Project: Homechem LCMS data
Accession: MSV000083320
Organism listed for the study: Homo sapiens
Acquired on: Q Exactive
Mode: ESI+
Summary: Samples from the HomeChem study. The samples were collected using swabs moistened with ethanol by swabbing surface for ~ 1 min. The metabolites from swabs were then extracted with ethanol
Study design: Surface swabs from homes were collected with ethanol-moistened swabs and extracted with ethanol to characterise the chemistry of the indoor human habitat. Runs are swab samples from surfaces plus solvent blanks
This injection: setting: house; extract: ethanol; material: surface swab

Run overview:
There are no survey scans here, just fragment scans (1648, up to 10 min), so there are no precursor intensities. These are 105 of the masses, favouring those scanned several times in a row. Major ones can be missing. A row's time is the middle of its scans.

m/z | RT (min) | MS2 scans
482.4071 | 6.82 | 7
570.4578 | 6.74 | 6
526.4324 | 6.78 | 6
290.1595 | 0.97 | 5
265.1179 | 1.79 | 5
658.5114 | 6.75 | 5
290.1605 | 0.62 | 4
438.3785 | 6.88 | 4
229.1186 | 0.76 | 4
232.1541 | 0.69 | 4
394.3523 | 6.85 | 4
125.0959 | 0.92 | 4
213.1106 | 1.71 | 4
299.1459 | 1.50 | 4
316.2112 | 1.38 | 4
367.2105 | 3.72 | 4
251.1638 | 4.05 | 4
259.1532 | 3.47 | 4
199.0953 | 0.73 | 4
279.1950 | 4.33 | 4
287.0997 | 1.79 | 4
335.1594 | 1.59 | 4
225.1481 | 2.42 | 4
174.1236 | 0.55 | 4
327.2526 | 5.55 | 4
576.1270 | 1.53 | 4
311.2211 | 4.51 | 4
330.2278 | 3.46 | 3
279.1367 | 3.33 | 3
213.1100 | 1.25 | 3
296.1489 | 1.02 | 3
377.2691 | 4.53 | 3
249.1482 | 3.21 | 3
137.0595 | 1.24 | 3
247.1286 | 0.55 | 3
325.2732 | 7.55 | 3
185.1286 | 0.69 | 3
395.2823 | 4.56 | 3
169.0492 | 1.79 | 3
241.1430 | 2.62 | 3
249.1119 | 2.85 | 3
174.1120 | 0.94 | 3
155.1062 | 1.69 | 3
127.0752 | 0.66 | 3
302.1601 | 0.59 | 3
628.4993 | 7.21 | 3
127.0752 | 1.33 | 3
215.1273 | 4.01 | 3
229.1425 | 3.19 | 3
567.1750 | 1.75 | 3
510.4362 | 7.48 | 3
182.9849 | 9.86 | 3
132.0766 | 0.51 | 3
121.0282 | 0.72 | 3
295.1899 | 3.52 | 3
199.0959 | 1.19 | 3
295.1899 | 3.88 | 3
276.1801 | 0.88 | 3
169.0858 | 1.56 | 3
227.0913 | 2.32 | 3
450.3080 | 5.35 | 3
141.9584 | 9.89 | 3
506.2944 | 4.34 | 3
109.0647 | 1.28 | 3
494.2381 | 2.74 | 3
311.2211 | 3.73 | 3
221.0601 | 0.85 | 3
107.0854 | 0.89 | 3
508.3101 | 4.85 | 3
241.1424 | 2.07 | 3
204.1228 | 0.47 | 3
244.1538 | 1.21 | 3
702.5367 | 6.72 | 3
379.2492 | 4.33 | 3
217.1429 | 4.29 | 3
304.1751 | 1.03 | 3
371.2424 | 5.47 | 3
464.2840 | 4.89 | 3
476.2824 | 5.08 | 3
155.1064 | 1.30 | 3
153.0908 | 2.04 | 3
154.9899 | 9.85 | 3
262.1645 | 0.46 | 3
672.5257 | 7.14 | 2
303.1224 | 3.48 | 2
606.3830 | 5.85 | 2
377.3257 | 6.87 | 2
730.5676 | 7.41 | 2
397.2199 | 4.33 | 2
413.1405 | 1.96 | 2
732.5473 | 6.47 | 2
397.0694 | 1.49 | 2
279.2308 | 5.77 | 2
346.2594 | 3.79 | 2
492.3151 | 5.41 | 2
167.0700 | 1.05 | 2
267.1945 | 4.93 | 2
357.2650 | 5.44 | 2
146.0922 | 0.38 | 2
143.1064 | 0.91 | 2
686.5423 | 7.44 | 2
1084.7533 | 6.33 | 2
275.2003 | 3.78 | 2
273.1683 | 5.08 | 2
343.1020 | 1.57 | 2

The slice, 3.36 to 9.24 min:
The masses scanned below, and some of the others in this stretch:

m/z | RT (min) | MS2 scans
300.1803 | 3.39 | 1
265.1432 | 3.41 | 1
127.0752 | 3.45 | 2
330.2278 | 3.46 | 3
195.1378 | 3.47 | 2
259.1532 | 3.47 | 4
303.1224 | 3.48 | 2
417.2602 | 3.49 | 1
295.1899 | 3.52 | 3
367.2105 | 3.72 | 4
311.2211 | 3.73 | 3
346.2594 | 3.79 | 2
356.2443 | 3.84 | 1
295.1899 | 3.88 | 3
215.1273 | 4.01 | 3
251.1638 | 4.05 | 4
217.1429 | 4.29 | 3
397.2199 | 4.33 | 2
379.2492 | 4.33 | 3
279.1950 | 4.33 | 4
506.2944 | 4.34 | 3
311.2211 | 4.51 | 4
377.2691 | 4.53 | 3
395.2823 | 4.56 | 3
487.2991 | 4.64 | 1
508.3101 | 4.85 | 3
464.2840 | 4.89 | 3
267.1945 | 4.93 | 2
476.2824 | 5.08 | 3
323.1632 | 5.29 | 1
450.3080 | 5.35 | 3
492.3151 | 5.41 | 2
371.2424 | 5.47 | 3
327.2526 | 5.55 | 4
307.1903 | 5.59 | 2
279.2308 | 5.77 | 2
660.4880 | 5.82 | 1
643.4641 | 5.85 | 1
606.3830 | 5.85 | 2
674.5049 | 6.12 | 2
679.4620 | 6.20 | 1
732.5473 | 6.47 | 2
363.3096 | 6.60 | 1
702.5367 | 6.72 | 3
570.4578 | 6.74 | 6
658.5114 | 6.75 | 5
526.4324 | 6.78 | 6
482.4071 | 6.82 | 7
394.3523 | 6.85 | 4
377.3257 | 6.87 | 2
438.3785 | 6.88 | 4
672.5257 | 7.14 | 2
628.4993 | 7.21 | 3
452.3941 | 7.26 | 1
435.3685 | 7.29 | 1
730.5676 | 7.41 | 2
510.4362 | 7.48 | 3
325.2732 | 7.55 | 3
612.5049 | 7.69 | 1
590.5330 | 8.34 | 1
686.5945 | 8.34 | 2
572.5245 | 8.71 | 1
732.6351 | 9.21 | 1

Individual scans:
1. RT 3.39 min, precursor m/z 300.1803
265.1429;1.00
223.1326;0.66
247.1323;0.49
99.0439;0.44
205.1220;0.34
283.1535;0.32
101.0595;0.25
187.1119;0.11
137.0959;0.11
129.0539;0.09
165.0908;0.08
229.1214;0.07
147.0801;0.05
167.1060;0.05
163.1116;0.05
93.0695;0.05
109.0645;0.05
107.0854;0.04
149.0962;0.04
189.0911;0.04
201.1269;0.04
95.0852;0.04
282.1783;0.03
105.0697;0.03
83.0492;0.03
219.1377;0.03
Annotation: Likely formula C15H22O5 ([M+NH4]+, ion C15H26NO5+). Estimated probability 0.99.
Structure candidates for C15H22O5 [M+NH4]+, most likely first: 0.13 2,5,8,11,14-Pentadecanepentone, CC(=O)CCC(=O)CCC(=O)CCC(=O)CCC(C)=O; 0.87 not listed
Assigned peaks: m/z 93.0695 C7H9+; m/z 99.0439 C5H7O2+; m/z 101.0595 C5H9O2+; m/z 107.0854 C8H11+; m/z 109.0645 C7H9O+; m/z 129.0539 C6H9O3+; m/z 137.0959 C9H13O+; m/z 147.0801 C10H11O+; m/z 149.0962 C10H13O+; m/z 163.1116 C11H15O+; m/z 165.0908 C10H13O2+; m/z 167.1060 C10H15O2+; m/z 187.1119 C13H15O+; m/z 205.1220 C13H17O2+; m/z 223.1326 C13H19O3+; m/z 229.1214 C15H17O2+; m/z 247.1323 C15H19O3+; m/z 265.1429 C15H21O4+; m/z 283.1535 C15H23O5+

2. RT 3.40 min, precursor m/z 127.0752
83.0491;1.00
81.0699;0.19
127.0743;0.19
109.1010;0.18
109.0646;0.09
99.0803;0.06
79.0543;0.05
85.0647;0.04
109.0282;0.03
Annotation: The ion is C7H11O2+. Estimated probability 1.00.
Assigned peaks: m/z 79.0543 C6H7+; m/z 81.0699 C6H9+; m/z 83.0491 C5H7O+; m/z 99.0803 C6H11O+; m/z 109.0646 C7H9O+; m/z 127.0743 C7H11O2+ (precursor)

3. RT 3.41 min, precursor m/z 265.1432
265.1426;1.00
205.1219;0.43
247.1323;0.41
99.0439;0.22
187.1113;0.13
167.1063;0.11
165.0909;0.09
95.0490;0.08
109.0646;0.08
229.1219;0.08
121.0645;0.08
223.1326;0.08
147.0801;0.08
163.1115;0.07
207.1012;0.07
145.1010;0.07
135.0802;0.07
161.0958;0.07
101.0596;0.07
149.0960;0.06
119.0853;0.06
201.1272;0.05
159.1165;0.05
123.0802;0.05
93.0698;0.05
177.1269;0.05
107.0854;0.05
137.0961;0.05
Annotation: Comes out with scan 1, and together they fit one molecule, C15H22O5, as [M+NH4]+ there and [M+H-H2O]+ here. So this ion is probably C15H21O4+.
Assigned peaks: m/z 93.0698 C7H9+; m/z 95.0490 C6H7O+; m/z 99.0439 C5H7O2+; m/z 101.0596 C5H9O2+; m/z 107.0854 C8H11+; m/z 109.0646 C7H9O+; m/z 119.0853 C9H11+; m/z 121.0645 C8H9O+; m/z 123.0802 C8H11O+; m/z 135.0802 C9H11O+; m/z 137.0961 C9H13O+; m/z 145.1010 C11H13+; m/z 147.0801 C10H11O+; m/z 149.0960 C10H13O+; m/z 159.1165 C12H15+; m/z 161.0958 C11H13O+; m/z 163.1115 C11H15O+; m/z 165.0909 C10H13O2+; m/z 167.1063 C10H15O2+; m/z 177.1269 C12H17O+; m/z 187.1113 C13H15O+; m/z 201.1272 C14H17O+; m/z 205.1219 C13H17O2+; m/z 207.1012 C12H15O3+; m/z 223.1326 C13H19O3+; m/z 229.1219 C15H17O2+; m/z 247.1323 C15H19O3+; m/z 265.1426 C15H21O4+ (precursor)

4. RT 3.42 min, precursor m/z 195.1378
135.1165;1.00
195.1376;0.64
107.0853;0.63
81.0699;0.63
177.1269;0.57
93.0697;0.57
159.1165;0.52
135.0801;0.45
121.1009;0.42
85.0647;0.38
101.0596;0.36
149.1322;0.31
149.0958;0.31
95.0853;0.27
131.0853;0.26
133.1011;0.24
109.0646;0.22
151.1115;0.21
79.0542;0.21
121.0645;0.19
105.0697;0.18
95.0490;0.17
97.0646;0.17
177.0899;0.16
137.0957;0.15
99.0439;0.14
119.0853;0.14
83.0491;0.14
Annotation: The ion is C12H19O2+. Estimated probability 1.00.
Assigned peaks: m/z 79.0542 C6H7+; m/z 81.0699 C6H9+; m/z 83.0491 C5H7O+; m/z 85.0647 C5H9O+; m/z 93.0697 C7H9+; m/z 95.0490 C6H7O+; m/z 95.0853 C7H11+; m/z 97.0646 C6H9O+; m/z 99.0439 C5H7O2+; m/z 101.0596 C5H9O2+; m/z 105.0697 C8H9+; m/z 107.0853 C8H11+; m/z 109.0646 C7H9O+; m/z 119.0853 C9H11+; m/z 121.0645 C8H9O+; m/z 121.1009 C9H13+; m/z 131.0853 C10H11+; m/z 133.1011 C10H13+; m/z 135.0801 C9H11O+; m/z 135.1165 C10H15+; m/z 137.0957 C9H13O+; m/z 149.0958 C10H13O+; m/z 149.1322 C11H17+; m/z 151.1115 C10H15O+; m/z 159.1165 C12H15+; m/z 177.1269 C12H17O+; m/z 195.1376 C12H19O2+ (precursor)

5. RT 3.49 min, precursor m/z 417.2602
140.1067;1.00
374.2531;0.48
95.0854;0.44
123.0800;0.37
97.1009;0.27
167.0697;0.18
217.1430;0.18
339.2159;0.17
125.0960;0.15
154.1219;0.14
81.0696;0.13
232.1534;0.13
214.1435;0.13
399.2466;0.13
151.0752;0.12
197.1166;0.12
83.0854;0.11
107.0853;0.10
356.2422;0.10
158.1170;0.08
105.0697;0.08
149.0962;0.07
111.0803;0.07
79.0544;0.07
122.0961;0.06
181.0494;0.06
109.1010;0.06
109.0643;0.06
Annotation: Precursor loses HNCO to 374.2531. By mass alone: 149.0962 C10H13O+, 140.1067 C8H14NO+, 122.0961 C8H12N+, 111.0803 C7H11O+, 109.1010 C8H13+, 107.0853 C8H11+, 105.0697 C8H9+, 97.1009 C7H13+, 95.0854 C7H11+, 83.0854 C6H11+, 81.0696 C6H9+, 79.0544 C6H7+. Ranked ion formulas (unconfirmed): C20H37N2O7+, score 0.31.

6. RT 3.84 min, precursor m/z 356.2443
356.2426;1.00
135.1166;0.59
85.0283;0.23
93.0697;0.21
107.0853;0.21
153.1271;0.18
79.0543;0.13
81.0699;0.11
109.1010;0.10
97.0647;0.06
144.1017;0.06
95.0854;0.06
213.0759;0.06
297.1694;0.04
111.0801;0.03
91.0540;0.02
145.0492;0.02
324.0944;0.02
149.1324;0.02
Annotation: Likely formula C19H33NO5 ([M+H]+, ion C19H34NO5+). Estimated probability 0.70.
Assigned peaks: m/z 79.0543 C6H7+; m/z 81.0699 C6H9+; m/z 85.0283 C4H5O2+; m/z 91.0540 C7H7+; m/z 93.0697 C7H9+; m/z 95.0854 C7H11+; m/z 97.0647 C6H9O+; m/z 107.0853 C8H11+; m/z 109.1010 C8H13+; m/z 111.0801 C7H11O+; m/z 135.1166 C10H15+; m/z 144.1017 C7H14NO2+; m/z 153.1271 C10H17O+; m/z 213.0759 C10H13O5+; m/z 297.1694 C16H25O5+; m/z 356.2426 C19H34NO5+ (precursor)

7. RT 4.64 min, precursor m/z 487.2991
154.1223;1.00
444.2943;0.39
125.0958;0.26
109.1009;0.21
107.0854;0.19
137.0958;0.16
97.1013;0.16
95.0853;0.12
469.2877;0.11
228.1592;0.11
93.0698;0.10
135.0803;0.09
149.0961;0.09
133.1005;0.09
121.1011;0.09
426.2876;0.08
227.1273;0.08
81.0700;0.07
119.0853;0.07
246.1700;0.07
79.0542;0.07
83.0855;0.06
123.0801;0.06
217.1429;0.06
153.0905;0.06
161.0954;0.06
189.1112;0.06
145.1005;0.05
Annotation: Precursor loses H2O to 469.2877, HNCO to 444.2943. By mass alone: 154.1223 C9H16NO+, 149.0961 C10H13O+, 145.1005 C11H13+, 137.0958 C9H13O+, 135.0803 C9H11O+, 133.1005 C10H13+, 123.0801 C8H11O+, 121.1011 C9H13+, 119.0853 C9H11+, 109.1009 C8H13+, 107.0854 C8H11+, 97.1013 C7H13+, 95.0853 C7H11+, 93.0698 C7H9+, 83.0855 C6H11+, 81.0700 C6H9+, 79.0542 C6H7+. Ranked ion formulas (unconfirmed): C24H43N2O8+, score 0.27; C28H43N2O3S+, score 0.16.

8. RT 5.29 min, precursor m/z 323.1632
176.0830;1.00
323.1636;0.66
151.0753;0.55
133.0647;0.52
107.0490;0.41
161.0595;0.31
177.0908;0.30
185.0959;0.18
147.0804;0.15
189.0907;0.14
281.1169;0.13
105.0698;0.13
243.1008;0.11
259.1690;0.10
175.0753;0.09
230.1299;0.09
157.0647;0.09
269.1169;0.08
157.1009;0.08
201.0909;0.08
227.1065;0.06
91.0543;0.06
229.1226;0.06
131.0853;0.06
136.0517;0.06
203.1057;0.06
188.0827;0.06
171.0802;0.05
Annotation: Formula only (level 4): ion C21H23O3+; adduct uncertain.
Assigned peaks: m/z 91.0543 C7H7+; m/z 105.0698 C8H9+; m/z 107.0490 C7H7O+; m/z 131.0853 C10H11+; m/z 133.0647 C9H9O+; m/z 147.0804 C10H11O+; m/z 151.0753 C9H11O2+; m/z 157.0647 C11H9O+; m/z 157.1009 C12H13+; m/z 161.0595 C10H9O2+; m/z 171.0802 C12H11O+; m/z 175.0753 C11H11O2+; m/z 176.0830 C11H12O2+•; m/z 177.0908 C11H13O2+; m/z 185.0959 C13H13O+; m/z 189.0907 C12H13O2+; m/z 201.0909 C13H13O2+; m/z 203.1057 C13H15O2+; m/z 227.1065 C15H15O2+; m/z 229.1226 C15H17O2+; m/z 243.1008 C15H15O3+; m/z 269.1169 C17H17O3+; m/z 281.1169 C18H17O3+; m/z 323.1636 C21H23O3+ (precursor)

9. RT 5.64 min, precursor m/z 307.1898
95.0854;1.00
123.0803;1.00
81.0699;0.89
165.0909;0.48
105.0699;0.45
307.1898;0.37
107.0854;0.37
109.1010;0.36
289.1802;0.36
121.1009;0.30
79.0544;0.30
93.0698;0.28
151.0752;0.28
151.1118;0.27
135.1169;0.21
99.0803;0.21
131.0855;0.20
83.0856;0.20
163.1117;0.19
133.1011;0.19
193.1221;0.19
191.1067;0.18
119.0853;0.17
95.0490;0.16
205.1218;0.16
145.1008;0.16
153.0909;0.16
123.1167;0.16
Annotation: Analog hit: 8-[3-oxo-2-[(E)-pent-2-enyl]cyclopenten-1-yl]octanoic acid | CCC=CCC1=C(CCCCCCCC(=O)O)CCC1=O | [M+H]+ | delta +13.9793 | +O -H2. That gives C18H26O4 ([M+H]+). Treat the relationship as a lead only.
Assigned peaks: m/z 79.0544 C6H7+; m/z 81.0699 C6H9+; m/z 93.0698 C7H9+; m/z 95.0490 C6H7O+; m/z 95.0854 C7H11+; m/z 105.0699 C8H9+; m/z 107.0854 C8H11+; m/z 109.1010 C8H13+; m/z 119.0853 C9H11+; m/z 121.1009 C9H13+; m/z 123.0803 C8H11O+; m/z 131.0855 C10H11+; m/z 133.1011 C10H13+; m/z 135.1169 C10H15+; m/z 145.1008 C11H13+; m/z 151.0752 C9H11O2+; m/z 163.1117 C11H15O+; m/z 191.1067 C12H15O2+; m/z 205.1218 C13H17O2+; m/z 289.1802 C18H25O3+; m/z 307.1898 C18H27O4+ (precursor)

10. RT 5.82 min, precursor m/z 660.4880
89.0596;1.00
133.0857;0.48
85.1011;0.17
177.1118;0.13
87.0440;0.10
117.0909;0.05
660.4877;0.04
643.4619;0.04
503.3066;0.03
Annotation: [M+NH4]+ of C32H66O12; a weak lead is CCCCCCCCCCOCCOCCOCCOCCOCCOCCOCCOCCOCCOCCOCCO or something close to it. Estimated probability 0.60.
Assigned peaks: m/z 85.1011 C6H13+; m/z 87.0440 C4H7O2+; m/z 89.0596 C4H9O2+; m/z 117.0909 C6H13O2+; m/z 133.0857 C6H13O3+; m/z 177.1118 C8H17O4+; m/z 660.4877 C32H70NO12+ (precursor)

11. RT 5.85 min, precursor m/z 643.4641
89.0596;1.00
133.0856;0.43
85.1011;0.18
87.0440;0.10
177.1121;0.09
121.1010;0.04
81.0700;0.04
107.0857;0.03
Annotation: Elutes with scan 10, and together they fit one molecule, C32H66O12, as [M+NH4]+ there and [M+H]+ here. So this ion is probably C32H67O12+.
Assigned peaks: m/z 81.0700 C6H9+; m/z 85.1011 C6H13+; m/z 87.0440 C4H7O2+; m/z 89.0596 C4H9O2+; m/z 121.1010 C9H13+; m/z 133.0856 C6H13O3+; m/z 177.1121 C8H17O4+

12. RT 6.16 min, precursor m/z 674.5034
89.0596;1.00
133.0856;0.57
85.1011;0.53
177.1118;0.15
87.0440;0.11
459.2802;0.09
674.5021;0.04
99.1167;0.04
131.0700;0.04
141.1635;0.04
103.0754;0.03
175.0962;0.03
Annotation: [M+NH4]+ of C33H68O12; a weak lead is CCCCCCCCCCCOCCOCCOCCOCCOCCOCCOCCOCCOCCOCCOCCO or something close to it. Estimated probability 0.60.
Assigned peaks: m/z 85.1011 C6H13+; m/z 87.0440 C4H7O2+; m/z 89.0596 C4H9O2+; m/z 133.0856 C6H13O3+; m/z 177.1118 C8H17O4+; m/z 459.2802 C20H43O11+; m/z 674.5021 C33H72NO12+ (precursor)

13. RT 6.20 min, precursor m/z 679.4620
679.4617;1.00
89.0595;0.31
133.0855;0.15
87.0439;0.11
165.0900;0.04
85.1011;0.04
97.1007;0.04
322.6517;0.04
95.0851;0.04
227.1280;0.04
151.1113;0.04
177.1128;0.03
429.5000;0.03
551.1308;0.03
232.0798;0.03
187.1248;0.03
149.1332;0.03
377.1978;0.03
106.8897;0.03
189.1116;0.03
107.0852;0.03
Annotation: Comes out with scan 12, and together they fit one molecule, C33H68O12, as [M+NH4]+ there and [M+Na]+ here. The ion is then C33H68NaO12+.
Assigned peaks: m/z 85.1011 C6H13+; m/z 87.0439 C4H7O2+; m/z 89.0595 C4H9O2+; m/z 95.0851 C7H11+; m/z 97.1007 C7H13+; m/z 107.0852 C8H11+; m/z 133.0855 C6H13O3+; m/z 149.1332 C11H17+; m/z 151.1113 C10H15O+; m/z 165.0900 C10H13O2+; m/z 177.1128 C8H17O4+; m/z 189.1116 C9H17O4+; m/z 227.1280 C12H19O4+; m/z 679.4617 C33H68NaO12+ (precursor)

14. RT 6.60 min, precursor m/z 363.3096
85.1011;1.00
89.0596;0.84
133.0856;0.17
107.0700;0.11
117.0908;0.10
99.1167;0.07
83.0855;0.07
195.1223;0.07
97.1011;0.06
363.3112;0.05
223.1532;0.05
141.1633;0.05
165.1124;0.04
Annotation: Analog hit: Triethylene Glycol Monododecyl Ether | CCCCCCCCCCCCOCCOCCOCCO | [M+H]+ | delta +44.0262 | +C2H4O. So [M+H]+ of C20H42O5. Treat the relationship as a lead only.
Assigned peaks: m/z 85.1011 C6H13+; m/z 97.1011 C7H13+; m/z 99.1167 C7H15+; m/z 107.0700 C4H11O3+; m/z 117.0908 C6H13O2+; m/z 195.1223 C8H19O5+; m/z 363.3112 C20H43O5+ (precursor)

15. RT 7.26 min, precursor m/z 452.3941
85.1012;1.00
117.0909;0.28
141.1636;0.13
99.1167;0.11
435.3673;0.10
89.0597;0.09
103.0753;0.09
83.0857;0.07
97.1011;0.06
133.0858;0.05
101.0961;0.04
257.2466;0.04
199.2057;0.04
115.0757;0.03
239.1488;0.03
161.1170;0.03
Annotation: Likely formula C24H50O6 ([M+NH4]+, ion C24H54NO6+). Estimated probability 0.99.
Structure candidates for C24H50O6 [M+NH4]+, most likely first: 0.07 CCCCCCCCCCOCC(C)OCC(C)OCC(C)OCC(C)OCCO (in silico); 0.07 CCCCCCCCCCOCC(C)OCC(C)OCC(C)OCCOCCOC (in silico); 0.86 not listed
Assigned peaks: m/z 83.0857 C6H11+; m/z 85.1012 C6H13+; m/z 97.1011 C7H13+; m/z 99.1167 C7H15+; m/z 101.0961 C6H13O+; m/z 103.0753 C5H11O2+; m/z 117.0909 C6H13O2+; m/z 141.1636 C10H21+; m/z 435.3673 C24H51O6+

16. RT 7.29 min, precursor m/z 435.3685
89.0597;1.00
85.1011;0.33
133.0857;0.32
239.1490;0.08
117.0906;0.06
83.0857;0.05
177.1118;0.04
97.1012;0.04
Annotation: Comes out with scan 15, and the two masses fit one molecule, C24H50O6, as [M+NH4]+ there and [M+H]+ here. [M+H]+ of C24H50O6; a weak lead is CCCCCCCCCCCCCCOCCOCCOCCOCCOCCO or something close to it. Estimated probability 0.57. Class: Organooxygen compounds.
Assigned peaks: m/z 83.0857 C6H11+; m/z 85.1011 C6H13+; m/z 97.1012 C7H13+; m/z 117.0906 C6H13O2+; m/z 239.1490 C10H23O6+

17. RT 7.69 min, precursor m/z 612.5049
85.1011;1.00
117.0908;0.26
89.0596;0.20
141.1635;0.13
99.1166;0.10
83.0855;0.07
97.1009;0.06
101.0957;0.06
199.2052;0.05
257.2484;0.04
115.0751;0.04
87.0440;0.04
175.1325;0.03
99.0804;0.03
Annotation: Likely formula C32H66O9 ([M+NH4]+, ion C32H70NO9+). Estimated probability 0.90. Class: Organooxygen compounds.
Structure candidates for C32H66O9 [M+NH4]+, most likely first: 0.20 CCCCCCCCCCOCC(C)OCC(C)OCC(C)OCC(C)OCC(C)OCC(C)OCCOCCO (in silico); 0.80 not listed
Assigned peaks: m/z 83.0855 C6H11+; m/z 85.1011 C6H13+; m/z 97.1009 C7H13+; m/z 99.1166 C7H15+; m/z 101.0957 C6H13O+; m/z 117.0908 C6H13O2+; m/z 141.1635 C10H21+; m/z 199.2052 C13H27O+

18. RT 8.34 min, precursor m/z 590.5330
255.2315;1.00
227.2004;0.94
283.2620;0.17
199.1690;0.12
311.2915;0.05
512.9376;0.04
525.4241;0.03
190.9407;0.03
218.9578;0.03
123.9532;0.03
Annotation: Likely formula C34H68O6 ([M+NH4]+, ion C34H72NO6+). Estimated probability 0.74. Class: Fatty Acyls.
Structure candidates for C34H68O6 [M+NH4]+, most likely first: 0.09 CCCCCCCCCCCCCC(=O)OCCOCCOCCOCCOCCCCCCCCCCCC (in silico); 0.03 dodecyl 4-[2-[2-(2-dodecoxyethoxy)ethoxy]ethoxy]butanoate, CCCCCCCCCCCCOCCOCCOCCOCCCC(=O)OCCCCCCCCCCCC; 0.88 not listed
Assigned peaks: m/z 199.1690 C12H23O2+; m/z 227.2004 C14H27O2+; m/z 255.2315 C16H31O2+; m/z 283.2620 C18H35O2+

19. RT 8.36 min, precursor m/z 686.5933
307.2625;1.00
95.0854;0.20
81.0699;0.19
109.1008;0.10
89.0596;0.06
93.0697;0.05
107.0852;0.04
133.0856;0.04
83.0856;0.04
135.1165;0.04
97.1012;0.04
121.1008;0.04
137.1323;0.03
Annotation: Ranked ion formulas (unconfirmed): C40H80NO7+, score 0.84. Assuming C40H80NO7+: assigned ions: 307.2625 C20H35O2+, 109.1008 C8H13+, 107.0852 C8H11+, 95.0854 C7H11+, 93.0697 C7H9+, 81.0699 C6H9+.

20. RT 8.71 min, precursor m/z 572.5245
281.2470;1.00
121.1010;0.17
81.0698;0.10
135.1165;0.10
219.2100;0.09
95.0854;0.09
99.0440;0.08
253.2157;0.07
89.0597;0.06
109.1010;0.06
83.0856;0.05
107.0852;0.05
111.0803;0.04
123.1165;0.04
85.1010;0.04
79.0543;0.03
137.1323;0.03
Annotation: Level 4: C34H66O5 | [M+NH4]+.
Assigned peaks: m/z 81.0698 C6H9+; m/z 83.0856 C6H11+; m/z 95.0854 C7H11+; m/z 99.0440 C5H7O2+; m/z 107.0852 C8H11+; m/z 109.1010 C8H13+; m/z 111.0803 C7H11O+; m/z 121.1010 C9H13+; m/z 123.1165 C9H15+; m/z 135.1165 C10H15+; m/z 219.2100 C16H27+; m/z 253.2157 C16H29O2+; m/z 281.2470 C18H33O2+

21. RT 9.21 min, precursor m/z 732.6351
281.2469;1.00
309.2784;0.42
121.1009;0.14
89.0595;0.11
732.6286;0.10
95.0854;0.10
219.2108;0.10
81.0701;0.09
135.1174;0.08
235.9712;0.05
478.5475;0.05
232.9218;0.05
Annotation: C42H86NO8+ fits the precursor's mass; [M+H]+ of C42H85NO8. Structure not assigned.
Assigned peaks: m/z 81.0701 C6H9+; m/z 95.0854 C7H11+; m/z 121.1009 C9H13+; m/z 135.1174 C10H15+; m/z 219.2108 C16H27+; m/z 281.2469 C18H33O2+; m/z 309.2784 C20H37O2+; m/z 732.6286 C42H86NO8+ (precursor)

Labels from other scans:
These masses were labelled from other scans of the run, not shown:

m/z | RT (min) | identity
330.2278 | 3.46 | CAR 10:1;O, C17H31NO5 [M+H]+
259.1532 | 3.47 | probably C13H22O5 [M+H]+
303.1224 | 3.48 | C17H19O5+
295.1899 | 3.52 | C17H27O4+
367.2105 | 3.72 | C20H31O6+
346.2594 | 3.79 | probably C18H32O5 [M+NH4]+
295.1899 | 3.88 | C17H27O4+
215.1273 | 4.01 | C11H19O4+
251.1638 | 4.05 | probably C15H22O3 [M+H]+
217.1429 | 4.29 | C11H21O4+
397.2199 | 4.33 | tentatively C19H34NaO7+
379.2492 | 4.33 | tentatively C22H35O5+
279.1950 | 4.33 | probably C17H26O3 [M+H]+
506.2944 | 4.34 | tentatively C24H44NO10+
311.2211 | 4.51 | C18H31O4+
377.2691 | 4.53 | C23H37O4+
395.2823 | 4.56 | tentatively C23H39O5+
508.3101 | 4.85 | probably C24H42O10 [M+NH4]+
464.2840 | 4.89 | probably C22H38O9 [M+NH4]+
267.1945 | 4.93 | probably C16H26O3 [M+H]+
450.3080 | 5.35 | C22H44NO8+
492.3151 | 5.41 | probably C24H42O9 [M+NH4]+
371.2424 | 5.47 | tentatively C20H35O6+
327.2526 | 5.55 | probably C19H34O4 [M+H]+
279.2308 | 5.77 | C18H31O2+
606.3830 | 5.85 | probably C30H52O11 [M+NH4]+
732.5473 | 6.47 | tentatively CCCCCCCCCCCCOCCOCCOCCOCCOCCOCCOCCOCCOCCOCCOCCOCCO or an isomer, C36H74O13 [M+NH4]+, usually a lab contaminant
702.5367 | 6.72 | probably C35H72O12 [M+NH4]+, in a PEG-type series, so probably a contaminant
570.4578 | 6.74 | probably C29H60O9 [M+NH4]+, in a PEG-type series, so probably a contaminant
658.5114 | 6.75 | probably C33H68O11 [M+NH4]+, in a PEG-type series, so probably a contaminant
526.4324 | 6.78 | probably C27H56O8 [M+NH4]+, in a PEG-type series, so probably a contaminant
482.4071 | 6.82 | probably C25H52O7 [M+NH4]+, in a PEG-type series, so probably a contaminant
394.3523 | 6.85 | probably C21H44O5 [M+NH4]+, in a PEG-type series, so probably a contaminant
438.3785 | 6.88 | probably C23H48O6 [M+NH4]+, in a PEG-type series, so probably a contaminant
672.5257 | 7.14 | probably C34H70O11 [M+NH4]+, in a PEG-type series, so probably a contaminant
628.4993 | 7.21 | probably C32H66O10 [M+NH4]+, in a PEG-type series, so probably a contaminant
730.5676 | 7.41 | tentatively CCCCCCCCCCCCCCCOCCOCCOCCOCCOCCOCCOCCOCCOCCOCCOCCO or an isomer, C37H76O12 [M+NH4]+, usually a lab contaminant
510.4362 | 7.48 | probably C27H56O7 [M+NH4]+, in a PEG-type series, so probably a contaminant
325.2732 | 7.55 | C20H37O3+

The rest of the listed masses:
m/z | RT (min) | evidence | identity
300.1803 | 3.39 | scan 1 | probably C15H22O5 [M+NH4]+
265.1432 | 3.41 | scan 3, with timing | probably [M+H-H2O]+ of the molecule that gives 300.1803 (C15H22O5)
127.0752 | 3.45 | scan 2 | C7H11O2+
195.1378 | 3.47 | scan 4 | C12H19O2+
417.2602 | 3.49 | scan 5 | unlabelled
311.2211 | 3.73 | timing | probably [M+H-H2O]+ of the molecule that gives 346.2594 (C18H32O5)
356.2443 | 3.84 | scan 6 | probably C19H33NO5 [M+H]+
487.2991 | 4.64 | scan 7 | unlabelled
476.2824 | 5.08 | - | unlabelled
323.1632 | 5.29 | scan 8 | C21H23O3+
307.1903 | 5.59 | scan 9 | probably C18H26O4 [M+H]+
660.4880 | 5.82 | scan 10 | tentatively CCCCCCCCCCOCCOCCOCCOCCOCCOCCOCCOCCOCCOCCOCCO or an isomer, C32H66O12 [M+NH4]+, usually a lab contaminant
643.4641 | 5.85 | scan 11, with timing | probably [M+H]+ of the molecule that gives 660.4880 (tentatively CCCCCCCCCCOCCOCCOCCOCCOCCOCCOCCOCCOCCOCCOCCO or an isomer), usually a lab contaminant
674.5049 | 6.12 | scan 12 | tentatively CCCCCCCCCCCOCCOCCOCCOCCOCCOCCOCCOCCOCCOCCOCCO or an isomer, C33H68O12 [M+NH4]+, usually a lab contaminant
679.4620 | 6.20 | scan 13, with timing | probably [M+Na]+ of the molecule that gives 674.5049 (C33H68O12), usually a lab contaminant
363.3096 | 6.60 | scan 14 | probably C20H42O5 [M+H]+
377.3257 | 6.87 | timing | probably [M+H]+ of the molecule that gives 394.3523 (C21H44O5), in a PEG-type series, so probably a contaminant
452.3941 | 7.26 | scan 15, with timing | probably [M+NH4]+ of the molecule that gives 435.3685 (tentatively CCCCCCCCCCCCCCOCCOCCOCCOCCOCCO or an isomer), usually a lab contaminant
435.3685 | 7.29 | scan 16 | tentatively CCCCCCCCCCCCCCOCCOCCOCCOCCOCCO or an isomer, C24H50O6 [M+H]+, usually a lab contaminant
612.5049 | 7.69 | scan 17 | probably C32H66O9 [M+NH4]+, in a PEG-type series, so probably a contaminant
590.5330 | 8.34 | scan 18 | probably C34H68O6 [M+NH4]+
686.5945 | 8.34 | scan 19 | unlabelled
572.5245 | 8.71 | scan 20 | probably C34H66O5 [M+NH4]+
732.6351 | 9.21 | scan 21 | probably C42H85NO8 [M+H]+

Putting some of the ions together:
- At 3.39 min, 2 masses probably come from one molecule, C15H22O5: 300.1803 [M+NH4]+ and 265.1432 [M+H-H2O]+.
- At 3.79 min, 2 masses probably come from one molecule, C18H32O5: 346.2594 [M+NH4]+ and 311.2211 [M+H-H2O]+.
- At 5.82 min, 2 masses probably come from one molecule, tentatively CCCCCCCCCCOCCOCCOCCOCCOCCOCCOCCOCCOCCOCCOCCO or an isomer (C32H66O12), usually a lab contaminant: 660.4880 [M+NH4]+ and 643.4641 [M+H]+.
- At 6.12 min, 2 masses probably come from one molecule, tentatively CCCCCCCCCCCOCCOCCOCCOCCOCCOCCOCCOCCOCCOCCOCCO or an isomer (C33H68O12), usually a lab contaminant: 674.5049 [M+NH4]+ and 679.4620 [M+Na]+.
- At 6.85 min, 2 masses probably come from one molecule, C21H44O5, in a PEG-type series, so probably a contaminant: 394.3523 [M+NH4]+ and 377.3257 [M+H]+.
- At 7.29 min, 2 masses probably come from one molecule, tentatively CCCCCCCCCCCCCCOCCOCCOCCOCCOCCO or an isomer (C24H50O6), usually a lab contaminant: 435.3685 [M+H]+ and 452.3941 [M+NH4]+.